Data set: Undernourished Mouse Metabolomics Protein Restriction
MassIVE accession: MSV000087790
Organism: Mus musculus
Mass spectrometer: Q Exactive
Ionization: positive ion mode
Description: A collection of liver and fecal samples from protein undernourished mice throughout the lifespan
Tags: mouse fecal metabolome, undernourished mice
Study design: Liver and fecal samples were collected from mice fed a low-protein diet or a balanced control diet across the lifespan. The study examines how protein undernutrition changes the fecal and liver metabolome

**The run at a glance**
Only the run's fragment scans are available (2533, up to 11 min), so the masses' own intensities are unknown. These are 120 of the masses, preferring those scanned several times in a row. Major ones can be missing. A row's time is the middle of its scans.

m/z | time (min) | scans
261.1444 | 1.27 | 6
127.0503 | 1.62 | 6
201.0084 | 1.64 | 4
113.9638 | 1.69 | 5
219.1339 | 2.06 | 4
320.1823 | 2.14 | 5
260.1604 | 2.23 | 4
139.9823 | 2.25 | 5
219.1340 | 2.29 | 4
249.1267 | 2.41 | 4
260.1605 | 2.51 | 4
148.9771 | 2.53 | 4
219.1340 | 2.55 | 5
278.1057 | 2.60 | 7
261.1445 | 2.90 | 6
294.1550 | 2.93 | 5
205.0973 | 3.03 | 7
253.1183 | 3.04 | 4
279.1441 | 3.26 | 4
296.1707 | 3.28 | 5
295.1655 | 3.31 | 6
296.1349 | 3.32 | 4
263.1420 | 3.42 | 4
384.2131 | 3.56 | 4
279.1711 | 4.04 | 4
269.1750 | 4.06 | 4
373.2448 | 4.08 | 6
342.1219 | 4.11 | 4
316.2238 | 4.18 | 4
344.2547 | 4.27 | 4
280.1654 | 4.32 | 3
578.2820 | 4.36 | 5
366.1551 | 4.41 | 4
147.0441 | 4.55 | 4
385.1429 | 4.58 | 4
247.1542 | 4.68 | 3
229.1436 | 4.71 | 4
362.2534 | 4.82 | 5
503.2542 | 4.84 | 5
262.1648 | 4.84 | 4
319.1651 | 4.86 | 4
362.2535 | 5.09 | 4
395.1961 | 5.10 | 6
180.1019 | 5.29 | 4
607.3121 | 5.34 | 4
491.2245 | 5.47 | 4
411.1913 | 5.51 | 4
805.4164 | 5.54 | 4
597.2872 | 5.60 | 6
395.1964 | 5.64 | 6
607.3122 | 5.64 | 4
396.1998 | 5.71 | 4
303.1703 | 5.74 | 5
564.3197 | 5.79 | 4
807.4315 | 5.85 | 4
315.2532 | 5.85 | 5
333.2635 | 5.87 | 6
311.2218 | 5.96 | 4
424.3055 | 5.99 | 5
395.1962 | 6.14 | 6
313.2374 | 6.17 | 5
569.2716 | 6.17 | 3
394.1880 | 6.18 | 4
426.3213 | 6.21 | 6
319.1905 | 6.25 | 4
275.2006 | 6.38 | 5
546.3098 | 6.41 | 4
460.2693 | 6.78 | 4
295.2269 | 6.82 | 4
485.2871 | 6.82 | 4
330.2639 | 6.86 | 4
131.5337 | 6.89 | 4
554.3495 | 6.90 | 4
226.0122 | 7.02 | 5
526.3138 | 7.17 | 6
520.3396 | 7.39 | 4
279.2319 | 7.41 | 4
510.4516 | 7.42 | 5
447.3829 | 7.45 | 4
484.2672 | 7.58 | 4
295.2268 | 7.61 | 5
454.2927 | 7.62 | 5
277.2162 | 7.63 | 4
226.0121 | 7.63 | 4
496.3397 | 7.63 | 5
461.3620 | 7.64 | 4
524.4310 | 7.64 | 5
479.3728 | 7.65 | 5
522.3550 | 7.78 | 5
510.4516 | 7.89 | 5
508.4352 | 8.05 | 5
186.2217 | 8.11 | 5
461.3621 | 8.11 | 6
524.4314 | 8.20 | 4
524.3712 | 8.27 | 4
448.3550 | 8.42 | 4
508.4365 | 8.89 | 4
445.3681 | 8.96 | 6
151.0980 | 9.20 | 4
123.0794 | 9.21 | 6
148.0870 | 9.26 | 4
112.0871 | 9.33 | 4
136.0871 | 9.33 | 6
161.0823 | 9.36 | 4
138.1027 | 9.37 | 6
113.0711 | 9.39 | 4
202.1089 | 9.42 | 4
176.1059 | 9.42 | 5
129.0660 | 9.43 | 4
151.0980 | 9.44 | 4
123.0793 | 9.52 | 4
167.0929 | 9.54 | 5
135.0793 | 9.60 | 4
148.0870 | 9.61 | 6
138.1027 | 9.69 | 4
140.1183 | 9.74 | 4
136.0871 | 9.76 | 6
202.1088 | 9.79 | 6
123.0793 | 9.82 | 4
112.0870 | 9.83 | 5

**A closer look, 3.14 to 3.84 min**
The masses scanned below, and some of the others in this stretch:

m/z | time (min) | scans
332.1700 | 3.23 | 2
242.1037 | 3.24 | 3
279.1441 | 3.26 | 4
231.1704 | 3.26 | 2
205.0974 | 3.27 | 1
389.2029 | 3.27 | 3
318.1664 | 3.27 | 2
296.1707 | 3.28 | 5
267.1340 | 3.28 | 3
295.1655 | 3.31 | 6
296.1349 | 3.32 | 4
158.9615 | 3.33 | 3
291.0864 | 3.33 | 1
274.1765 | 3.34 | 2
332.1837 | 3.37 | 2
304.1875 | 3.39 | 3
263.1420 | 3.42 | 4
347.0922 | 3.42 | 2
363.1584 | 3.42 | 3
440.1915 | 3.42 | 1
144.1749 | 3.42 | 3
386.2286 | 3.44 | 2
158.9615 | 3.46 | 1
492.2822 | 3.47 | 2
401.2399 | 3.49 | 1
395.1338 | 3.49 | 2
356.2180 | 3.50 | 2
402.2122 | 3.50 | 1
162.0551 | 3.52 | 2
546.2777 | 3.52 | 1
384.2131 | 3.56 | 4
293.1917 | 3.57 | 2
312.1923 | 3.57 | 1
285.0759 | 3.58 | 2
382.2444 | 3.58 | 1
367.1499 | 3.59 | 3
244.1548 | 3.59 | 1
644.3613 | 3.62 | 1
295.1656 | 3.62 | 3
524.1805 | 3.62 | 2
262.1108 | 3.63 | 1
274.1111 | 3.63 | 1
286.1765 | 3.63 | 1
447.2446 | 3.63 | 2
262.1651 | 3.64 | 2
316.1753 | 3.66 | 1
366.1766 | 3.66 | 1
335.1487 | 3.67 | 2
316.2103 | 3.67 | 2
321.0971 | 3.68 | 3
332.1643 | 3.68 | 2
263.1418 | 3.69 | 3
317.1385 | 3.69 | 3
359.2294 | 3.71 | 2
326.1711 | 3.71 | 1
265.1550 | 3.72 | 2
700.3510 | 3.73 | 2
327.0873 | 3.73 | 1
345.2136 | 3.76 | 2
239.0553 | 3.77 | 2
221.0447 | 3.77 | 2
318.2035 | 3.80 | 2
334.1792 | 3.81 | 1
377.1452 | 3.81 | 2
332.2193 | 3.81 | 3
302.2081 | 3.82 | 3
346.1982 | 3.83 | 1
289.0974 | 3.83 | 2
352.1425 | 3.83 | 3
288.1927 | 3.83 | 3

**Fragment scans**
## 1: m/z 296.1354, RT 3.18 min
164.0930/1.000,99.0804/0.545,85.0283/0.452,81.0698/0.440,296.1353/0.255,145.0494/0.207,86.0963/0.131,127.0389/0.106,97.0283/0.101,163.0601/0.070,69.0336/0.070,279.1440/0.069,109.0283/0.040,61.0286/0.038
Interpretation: Neutral losses: C5H8O4 to 164.0930. Fragments with one fitting formula: 164.0930 C7H10N5+, 145.0494 C6H9O4+, 99.0804 C6H11O+, 85.0283 C4H5O2+, 81.0698 C6H9+. Ranked ion formulas (unconfirmed): C12H18N5O4+ 0.77. If right, neutral C12H17N5O4, [M+H]+. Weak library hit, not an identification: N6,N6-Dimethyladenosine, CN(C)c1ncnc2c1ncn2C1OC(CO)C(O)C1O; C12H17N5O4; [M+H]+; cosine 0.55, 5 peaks.

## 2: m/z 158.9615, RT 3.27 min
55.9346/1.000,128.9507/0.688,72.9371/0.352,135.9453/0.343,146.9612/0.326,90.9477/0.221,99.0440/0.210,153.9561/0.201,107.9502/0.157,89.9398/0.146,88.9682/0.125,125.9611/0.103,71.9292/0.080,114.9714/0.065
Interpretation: Likely salt cluster ion.

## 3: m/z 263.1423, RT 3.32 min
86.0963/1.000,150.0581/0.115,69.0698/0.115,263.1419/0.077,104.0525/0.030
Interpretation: Likely formula C11H22N2O3S ([M+H]+, ion C11H23N2O3S+). Class: Carboxylic acids and derivatives.
Candidates for C11H22N2O3S [M+H]+, with the chance of each: Leu-met, CSCCC(NC(=O)C(N)CC(C)C)C(=O)O: 0.17; H-Ile-Met-OH, CCC(C)C(N)C(=O)NC(CCSC)C(=O)O: 0.07; not listed: 0.76

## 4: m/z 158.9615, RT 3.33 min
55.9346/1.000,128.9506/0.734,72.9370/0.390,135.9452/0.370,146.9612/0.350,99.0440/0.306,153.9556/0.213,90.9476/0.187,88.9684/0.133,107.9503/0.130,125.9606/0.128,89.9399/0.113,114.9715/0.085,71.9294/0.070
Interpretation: Likely salt cluster ion.

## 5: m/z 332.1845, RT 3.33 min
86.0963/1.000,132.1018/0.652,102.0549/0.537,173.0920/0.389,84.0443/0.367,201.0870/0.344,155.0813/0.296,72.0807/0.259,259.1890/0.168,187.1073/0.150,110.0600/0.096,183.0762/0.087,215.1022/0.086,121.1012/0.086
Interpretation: Ranked ion formulas (unconfirmed): C19H26NO4+ 0.57. If C19H26NO4+: fragment formulas: 132.1018 C6H14NO2+, 102.0549 C4H8NO2+, 86.0963 C5H12N+, 84.0443 C4H6NO+.

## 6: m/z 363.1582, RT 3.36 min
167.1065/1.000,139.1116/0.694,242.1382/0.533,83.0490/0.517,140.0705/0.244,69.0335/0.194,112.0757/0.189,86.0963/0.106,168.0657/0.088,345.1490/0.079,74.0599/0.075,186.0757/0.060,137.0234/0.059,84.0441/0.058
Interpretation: Ranked ion formulas (unconfirmed): C15H27N2O6S+ 0.82. If right, neutral C15H26N2O6S, [M+H]+. If C15H27N2O6S+: fragment formulas: 167.1065 C10H15O2+, 139.1116 C9H15O+.

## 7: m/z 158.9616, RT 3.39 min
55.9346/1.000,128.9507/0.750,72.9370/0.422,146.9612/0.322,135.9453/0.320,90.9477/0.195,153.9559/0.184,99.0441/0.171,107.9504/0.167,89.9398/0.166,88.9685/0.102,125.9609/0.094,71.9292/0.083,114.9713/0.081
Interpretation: Likely salt cluster ion.

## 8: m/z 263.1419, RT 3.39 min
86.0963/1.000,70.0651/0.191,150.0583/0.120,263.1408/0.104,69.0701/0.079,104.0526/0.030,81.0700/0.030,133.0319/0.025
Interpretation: Likely formula C11H22N2O3S ([M+H]+, ion C11H23N2O3S+). Class: Carboxylic acids and derivatives.
Candidates for C11H22N2O3S [M+H]+, with the chance of each: Leu-met, CSCCC(NC(=O)C(N)CC(C)C)C(=O)O: 0.17; H-Ile-Met-OH, CCC(C)C(N)C(=O)NC(CCSC)C(=O)O: 0.07; not listed: 0.76

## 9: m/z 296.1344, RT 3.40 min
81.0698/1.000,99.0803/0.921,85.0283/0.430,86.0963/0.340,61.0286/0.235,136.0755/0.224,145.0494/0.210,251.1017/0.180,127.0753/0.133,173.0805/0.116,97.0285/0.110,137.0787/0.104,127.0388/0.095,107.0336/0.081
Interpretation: Best ion formula, uncertain: C12H18N5O4+. This scan alone may not settle the call.
Candidates for C12H17N5O4 [M+H]+, with the chance of each: N6,N6-Dimethyladenosine, CN(C)c1ncnc2c1ncn2C1OC(CO)C(O)C1O: 0.21; not listed: 0.79

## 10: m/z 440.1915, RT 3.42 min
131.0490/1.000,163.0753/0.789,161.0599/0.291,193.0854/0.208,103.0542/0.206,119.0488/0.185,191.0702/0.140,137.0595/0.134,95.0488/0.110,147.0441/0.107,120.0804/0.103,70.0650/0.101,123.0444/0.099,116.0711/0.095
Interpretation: Assigned product ions: 193.0854 C11H13O3+, 163.0753 C10H11O2+, 161.0599 C10H9O2+, 131.0490 C9H7O+. Likely formula C21H26O9 ([M+NH4]+, ion C21H30NO9+).

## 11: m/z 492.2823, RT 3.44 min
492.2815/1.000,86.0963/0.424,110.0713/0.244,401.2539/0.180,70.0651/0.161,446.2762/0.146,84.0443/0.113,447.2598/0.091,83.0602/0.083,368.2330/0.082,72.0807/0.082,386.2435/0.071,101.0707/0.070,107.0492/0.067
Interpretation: Neutral losses: CH3NO to 447.2598, CH2O2 to 446.2762. Best ion formula, uncertain: C24H38N5O6+. This scan alone may not settle the call.

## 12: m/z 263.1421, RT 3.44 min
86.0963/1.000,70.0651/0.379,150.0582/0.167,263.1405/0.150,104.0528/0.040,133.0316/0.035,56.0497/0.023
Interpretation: Likely formula C11H22N2O3S ([M+H]+, ion C11H23N2O3S+).
Candidates for C11H22N2O3S [M+H]+, with the chance of each: Leu-met, CSCCC(NC(=O)C(N)CC(C)C)C(=O)O: 0.17; H-Ile-Met-OH, CCC(C)C(N)C(=O)NC(CCSC)C(=O)O: 0.07; not listed: 0.76

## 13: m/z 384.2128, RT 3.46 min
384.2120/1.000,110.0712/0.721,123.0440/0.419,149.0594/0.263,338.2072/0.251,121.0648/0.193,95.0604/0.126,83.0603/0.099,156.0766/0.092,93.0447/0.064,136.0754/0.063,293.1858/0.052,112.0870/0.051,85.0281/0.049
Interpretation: Neutral losses: CH2O2 to 338.2072. Best ion formula, uncertain: C18H30N3O6+. This scan alone may not settle the call.

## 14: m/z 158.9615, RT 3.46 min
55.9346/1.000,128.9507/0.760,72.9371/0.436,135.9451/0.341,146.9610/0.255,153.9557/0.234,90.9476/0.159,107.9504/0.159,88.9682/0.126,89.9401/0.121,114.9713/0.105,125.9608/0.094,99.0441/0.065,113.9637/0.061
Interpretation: Likely salt cluster ion.

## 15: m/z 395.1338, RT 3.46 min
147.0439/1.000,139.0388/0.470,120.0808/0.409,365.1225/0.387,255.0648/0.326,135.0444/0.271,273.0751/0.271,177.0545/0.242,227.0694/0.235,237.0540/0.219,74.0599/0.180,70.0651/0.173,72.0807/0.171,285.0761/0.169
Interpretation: Neutral losses: CH2O to 365.1225. Fragments with one fitting formula: 139.0388 C7H7O3+, 120.0808 C8H10N+, 74.0599 C3H8NO+, 72.0807 C4H10N+, 70.0651 C4H8N+.

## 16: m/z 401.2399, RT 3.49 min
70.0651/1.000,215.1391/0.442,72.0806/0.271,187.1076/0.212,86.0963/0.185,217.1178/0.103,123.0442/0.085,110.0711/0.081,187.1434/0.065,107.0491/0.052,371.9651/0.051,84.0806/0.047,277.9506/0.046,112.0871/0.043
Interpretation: Assigned product ions: 215.1391 C10H19N2O3+, 72.0806 C4H10N+, 70.0651 C4H8N+. Likely formula C18H32N4O6 ([M+H]+, ion C18H33N4O6+).
Candidates for C18H32N4O6 [M+H]+, with the chance of each: CC(C)C(N)C(=O)NC(CO)C(=O)N1CCCC1C(=O)NC(C(=O)O)C(C)C (in silico): 0.07; CC(C)C(NC(=O)C1CCCN1C(=O)C(NC(=O)C(N)CO)C(C)C)C(=O)O (in silico): 0.04; not listed: 0.89

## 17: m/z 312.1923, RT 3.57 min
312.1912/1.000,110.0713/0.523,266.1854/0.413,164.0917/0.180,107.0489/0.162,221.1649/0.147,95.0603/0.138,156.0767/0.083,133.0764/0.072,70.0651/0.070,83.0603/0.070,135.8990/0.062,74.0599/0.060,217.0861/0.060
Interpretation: Fragment formulas: 266.1854 C14H24N3O2+, 110.0713 C5H8N3+. Likely formula C15H25N3O4 ([M+H]+, ion C15H26N3O4+).

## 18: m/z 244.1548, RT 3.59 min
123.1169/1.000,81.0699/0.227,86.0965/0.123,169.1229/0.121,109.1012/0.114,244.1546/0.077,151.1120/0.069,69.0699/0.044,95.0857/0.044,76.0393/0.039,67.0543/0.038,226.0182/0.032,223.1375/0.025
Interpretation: Fragments: 169.1229 C10H17O2+, 123.1169 C9H15+, 86.0965 C5H12N+, 81.0699 C6H9+. Ion formula C12H22NO4+; adduct and structure open. Class: Carboxylic acids and derivatives.

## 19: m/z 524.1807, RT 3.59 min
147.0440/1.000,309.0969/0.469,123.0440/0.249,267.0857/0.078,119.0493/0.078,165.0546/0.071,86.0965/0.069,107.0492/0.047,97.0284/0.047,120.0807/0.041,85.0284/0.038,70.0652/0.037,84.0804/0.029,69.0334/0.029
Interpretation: Fragments with one fitting formula: 123.0440 C7H7O2+, 86.0965 C5H12N+. Ranked ion formulas (unconfirmed): C21H34NO12S+ 0.16.

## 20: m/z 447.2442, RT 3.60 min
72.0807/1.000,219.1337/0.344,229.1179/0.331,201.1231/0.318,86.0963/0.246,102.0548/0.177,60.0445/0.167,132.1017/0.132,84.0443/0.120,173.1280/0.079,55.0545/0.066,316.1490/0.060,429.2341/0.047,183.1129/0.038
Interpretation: Peaks explained: 229.1179 C10H17N2O4+, 219.1337 C9H19N2O4+, 72.0807 C4H10N+. Likely formula C19H34N4O8 ([M+H]+, ion C19H35N4O8+).
Candidates for C19H34N4O8 [M+H]+, with the chance of each: CC(C)CC(NC(=O)C(CO)NC(=O)C(CCC(=O)O)NC(=O)C(N)C(C)C)C(=O)O (in silico): 0.19; not listed: 0.81

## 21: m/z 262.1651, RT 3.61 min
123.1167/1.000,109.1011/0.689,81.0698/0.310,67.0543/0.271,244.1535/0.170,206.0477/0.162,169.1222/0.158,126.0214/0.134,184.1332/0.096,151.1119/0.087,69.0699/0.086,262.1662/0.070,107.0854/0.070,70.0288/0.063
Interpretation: Best ion formula, uncertain: C12H24NO5+.

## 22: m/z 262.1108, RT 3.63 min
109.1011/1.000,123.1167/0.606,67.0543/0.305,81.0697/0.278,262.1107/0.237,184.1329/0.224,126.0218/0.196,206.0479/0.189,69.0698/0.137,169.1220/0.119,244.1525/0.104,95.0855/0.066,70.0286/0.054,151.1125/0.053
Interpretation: Assigned ions: 123.1167 C9H15+, 109.1011 C8H13+. Ion formula C11H20NO4S+; adduct and structure open.

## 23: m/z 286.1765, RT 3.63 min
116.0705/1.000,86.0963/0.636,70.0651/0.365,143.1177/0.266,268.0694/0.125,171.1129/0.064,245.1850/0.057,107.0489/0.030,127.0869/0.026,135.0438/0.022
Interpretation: Peaks explained: 116.0705 C5H10NO2+, 86.0963 C5H12N+, 70.0651 C4H8N+. Likely formula C13H23N3O4 ([M+H]+, ion C13H24N3O4+).
Candidates for C13H23N3O4 [M+H]+, with the chance of each: Ala-Val-Pro, CC(N)C(=O)NC(C(=O)N1CCCC1C(=O)O)C(C)C: 0.51; Val-Ala-Pro, CC(NC(=O)C(N)C(C)C)C(=O)N1CCCC1C(=O)O: 0.04; CC(C)CC(N)C(=O)NCC(=O)N1CCCC1C(=O)O: 0.04; not listed: 0.41

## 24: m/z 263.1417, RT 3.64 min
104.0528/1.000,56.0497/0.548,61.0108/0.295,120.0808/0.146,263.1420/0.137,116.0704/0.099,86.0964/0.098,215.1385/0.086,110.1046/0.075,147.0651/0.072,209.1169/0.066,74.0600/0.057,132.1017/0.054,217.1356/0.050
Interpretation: Likely formula C11H22N2O3S ([M+H]+, ion C11H23N2O3S+). Class: Carboxylic acids and derivatives.

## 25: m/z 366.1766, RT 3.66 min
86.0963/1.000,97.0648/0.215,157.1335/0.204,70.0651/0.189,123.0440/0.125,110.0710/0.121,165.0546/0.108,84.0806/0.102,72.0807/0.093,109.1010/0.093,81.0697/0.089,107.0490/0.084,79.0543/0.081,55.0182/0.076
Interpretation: Fragments with one fitting formula: 157.1335 C8H17N2O+, 123.0440 C7H7O2+, 97.0648 C6H9O+, 86.0963 C5H12N+, 70.0651 C4H8N+.

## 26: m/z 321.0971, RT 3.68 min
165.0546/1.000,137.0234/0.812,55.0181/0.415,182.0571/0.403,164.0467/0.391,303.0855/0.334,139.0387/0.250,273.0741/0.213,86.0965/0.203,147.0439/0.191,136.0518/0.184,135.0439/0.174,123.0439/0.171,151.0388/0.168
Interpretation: Level 4: C16H16O7 | [M+H]+.

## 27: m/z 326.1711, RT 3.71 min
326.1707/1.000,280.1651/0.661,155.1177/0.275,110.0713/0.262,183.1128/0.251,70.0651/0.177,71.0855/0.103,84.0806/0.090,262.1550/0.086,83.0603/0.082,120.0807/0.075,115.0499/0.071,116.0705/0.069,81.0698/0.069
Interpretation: Best ion formula, uncertain: C15H24N3O5+. This ion alone may not settle the call.

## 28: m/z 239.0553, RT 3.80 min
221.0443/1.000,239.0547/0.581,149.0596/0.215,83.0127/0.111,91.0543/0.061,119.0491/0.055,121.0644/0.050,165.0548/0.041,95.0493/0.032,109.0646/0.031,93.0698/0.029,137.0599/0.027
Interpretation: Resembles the [M+H]+ spectrum of 1H-2-benzopyran-1-one, 6,8-dihydroxy-3-methyl- (Cc1cc2cc(O)cc(O)c2c(=O)o1, m/z 193.0495); the precursor differs by +CH2O2. Likely C11H10O6, observed as [M+H]+. The scaffold is a hypothesis.

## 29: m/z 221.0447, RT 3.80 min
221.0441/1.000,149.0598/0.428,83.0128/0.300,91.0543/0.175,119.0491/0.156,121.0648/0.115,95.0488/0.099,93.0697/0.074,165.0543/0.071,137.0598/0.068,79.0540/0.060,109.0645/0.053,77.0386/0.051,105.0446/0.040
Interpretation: Elutes with scan 28, and the two masses fit one molecule, C11H10O6, as [M+H]+ there and [M+H-H2O]+ here. So this ion is probably C11H9O5+.

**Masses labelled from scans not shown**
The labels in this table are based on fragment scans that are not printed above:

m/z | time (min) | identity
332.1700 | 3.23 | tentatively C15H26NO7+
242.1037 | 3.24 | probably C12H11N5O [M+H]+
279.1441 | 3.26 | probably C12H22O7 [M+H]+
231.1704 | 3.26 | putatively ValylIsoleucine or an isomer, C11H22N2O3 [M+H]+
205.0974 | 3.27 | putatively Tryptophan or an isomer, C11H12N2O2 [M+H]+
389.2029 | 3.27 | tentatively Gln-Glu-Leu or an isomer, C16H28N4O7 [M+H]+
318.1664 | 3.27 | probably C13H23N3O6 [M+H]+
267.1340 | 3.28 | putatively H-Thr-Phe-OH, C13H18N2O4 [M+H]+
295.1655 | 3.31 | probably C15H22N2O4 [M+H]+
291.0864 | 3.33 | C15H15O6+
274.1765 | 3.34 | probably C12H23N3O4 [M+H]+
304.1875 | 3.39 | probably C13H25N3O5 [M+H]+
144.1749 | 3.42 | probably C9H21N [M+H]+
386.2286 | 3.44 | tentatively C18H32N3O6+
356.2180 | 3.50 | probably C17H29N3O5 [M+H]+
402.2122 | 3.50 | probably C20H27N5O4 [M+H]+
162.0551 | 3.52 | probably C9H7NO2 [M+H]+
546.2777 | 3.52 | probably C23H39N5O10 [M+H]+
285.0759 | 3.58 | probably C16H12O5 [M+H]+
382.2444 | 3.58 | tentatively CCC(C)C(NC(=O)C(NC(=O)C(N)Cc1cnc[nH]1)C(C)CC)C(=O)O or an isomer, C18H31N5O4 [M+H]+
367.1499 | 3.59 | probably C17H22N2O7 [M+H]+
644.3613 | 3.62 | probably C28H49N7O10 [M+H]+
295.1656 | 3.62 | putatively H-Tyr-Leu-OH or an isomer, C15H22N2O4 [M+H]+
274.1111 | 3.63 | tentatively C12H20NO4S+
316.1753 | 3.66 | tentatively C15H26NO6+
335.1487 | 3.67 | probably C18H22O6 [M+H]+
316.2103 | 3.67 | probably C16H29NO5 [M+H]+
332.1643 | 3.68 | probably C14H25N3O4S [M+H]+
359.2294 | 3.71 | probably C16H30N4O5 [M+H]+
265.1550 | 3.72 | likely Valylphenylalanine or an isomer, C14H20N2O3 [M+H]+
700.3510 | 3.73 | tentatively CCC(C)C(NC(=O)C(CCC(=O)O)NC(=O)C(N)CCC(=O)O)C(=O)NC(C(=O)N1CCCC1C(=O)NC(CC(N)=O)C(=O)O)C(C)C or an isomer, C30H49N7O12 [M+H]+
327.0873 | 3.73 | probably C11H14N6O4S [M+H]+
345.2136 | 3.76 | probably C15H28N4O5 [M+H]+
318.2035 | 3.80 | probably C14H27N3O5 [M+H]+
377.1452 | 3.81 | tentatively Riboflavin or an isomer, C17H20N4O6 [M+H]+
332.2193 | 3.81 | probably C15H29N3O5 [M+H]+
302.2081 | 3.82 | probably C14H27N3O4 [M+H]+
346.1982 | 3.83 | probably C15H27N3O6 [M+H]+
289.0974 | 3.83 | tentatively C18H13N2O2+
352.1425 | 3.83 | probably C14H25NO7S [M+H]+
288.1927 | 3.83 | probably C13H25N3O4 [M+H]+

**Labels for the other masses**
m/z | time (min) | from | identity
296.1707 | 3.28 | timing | probably [M+NH4]+ of the molecule that gives 279.1441 (C12H22O7)
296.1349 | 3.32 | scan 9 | tentatively C12H18N5O4+
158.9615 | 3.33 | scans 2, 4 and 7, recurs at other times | probably a salt cluster ion (perhaps background, or a peak's tail)
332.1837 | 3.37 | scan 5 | unknown
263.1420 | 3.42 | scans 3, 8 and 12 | probably C11H22N2O3S [M+H]+
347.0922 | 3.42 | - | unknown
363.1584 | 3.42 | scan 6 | unknown
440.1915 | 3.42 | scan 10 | probably C21H26O9 [M+NH4]+
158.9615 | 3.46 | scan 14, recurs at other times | probably a salt cluster ion (perhaps background, or a peak's tail)
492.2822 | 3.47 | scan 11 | tentatively C24H38N5O6+
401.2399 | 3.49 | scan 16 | probably C18H32N4O6 [M+H]+
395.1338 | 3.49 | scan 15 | unknown
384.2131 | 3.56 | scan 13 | tentatively C18H30N3O6+
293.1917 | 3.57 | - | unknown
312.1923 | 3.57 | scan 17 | probably C15H25N3O4 [M+H]+
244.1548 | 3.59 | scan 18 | C12H22NO4+
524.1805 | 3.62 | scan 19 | unknown
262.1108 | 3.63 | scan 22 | C11H20NO4S+
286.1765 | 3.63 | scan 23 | probably C13H23N3O4 [M+H]+
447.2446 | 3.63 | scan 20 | probably C19H34N4O8 [M+H]+
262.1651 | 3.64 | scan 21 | tentatively C12H24NO5+
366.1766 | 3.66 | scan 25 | unknown
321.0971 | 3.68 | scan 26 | probably C16H16O7 [M+H]+
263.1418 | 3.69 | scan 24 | probably C11H22N2O3S [M+H]+
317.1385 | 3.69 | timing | probably [M+H-H2O]+ of the molecule that gives 335.1487 (C18H22O6)
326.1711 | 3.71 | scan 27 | tentatively C15H24N3O5+
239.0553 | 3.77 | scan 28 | probably C11H10O6 [M+H]+
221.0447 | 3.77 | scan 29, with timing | probably [M+H-H2O]+ of the molecule that gives 239.0553 (C11H10O6)
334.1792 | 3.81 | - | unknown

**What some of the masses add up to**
- At 3.26 min, 2 masses probably come from one molecule, C12H22O7: 279.1441 [M+H]+ and 296.1707 [M+NH4]+.
- At 3.67 min, 2 masses probably come from one molecule, C18H22O6: 335.1487 [M+H]+ and 317.1385 [M+H-H2O]+.
- At 3.77 min, 2 masses probably come from one molecule, C11H10O6: 239.0553 [M+H]+ and 221.0447 [M+H-H2O]+.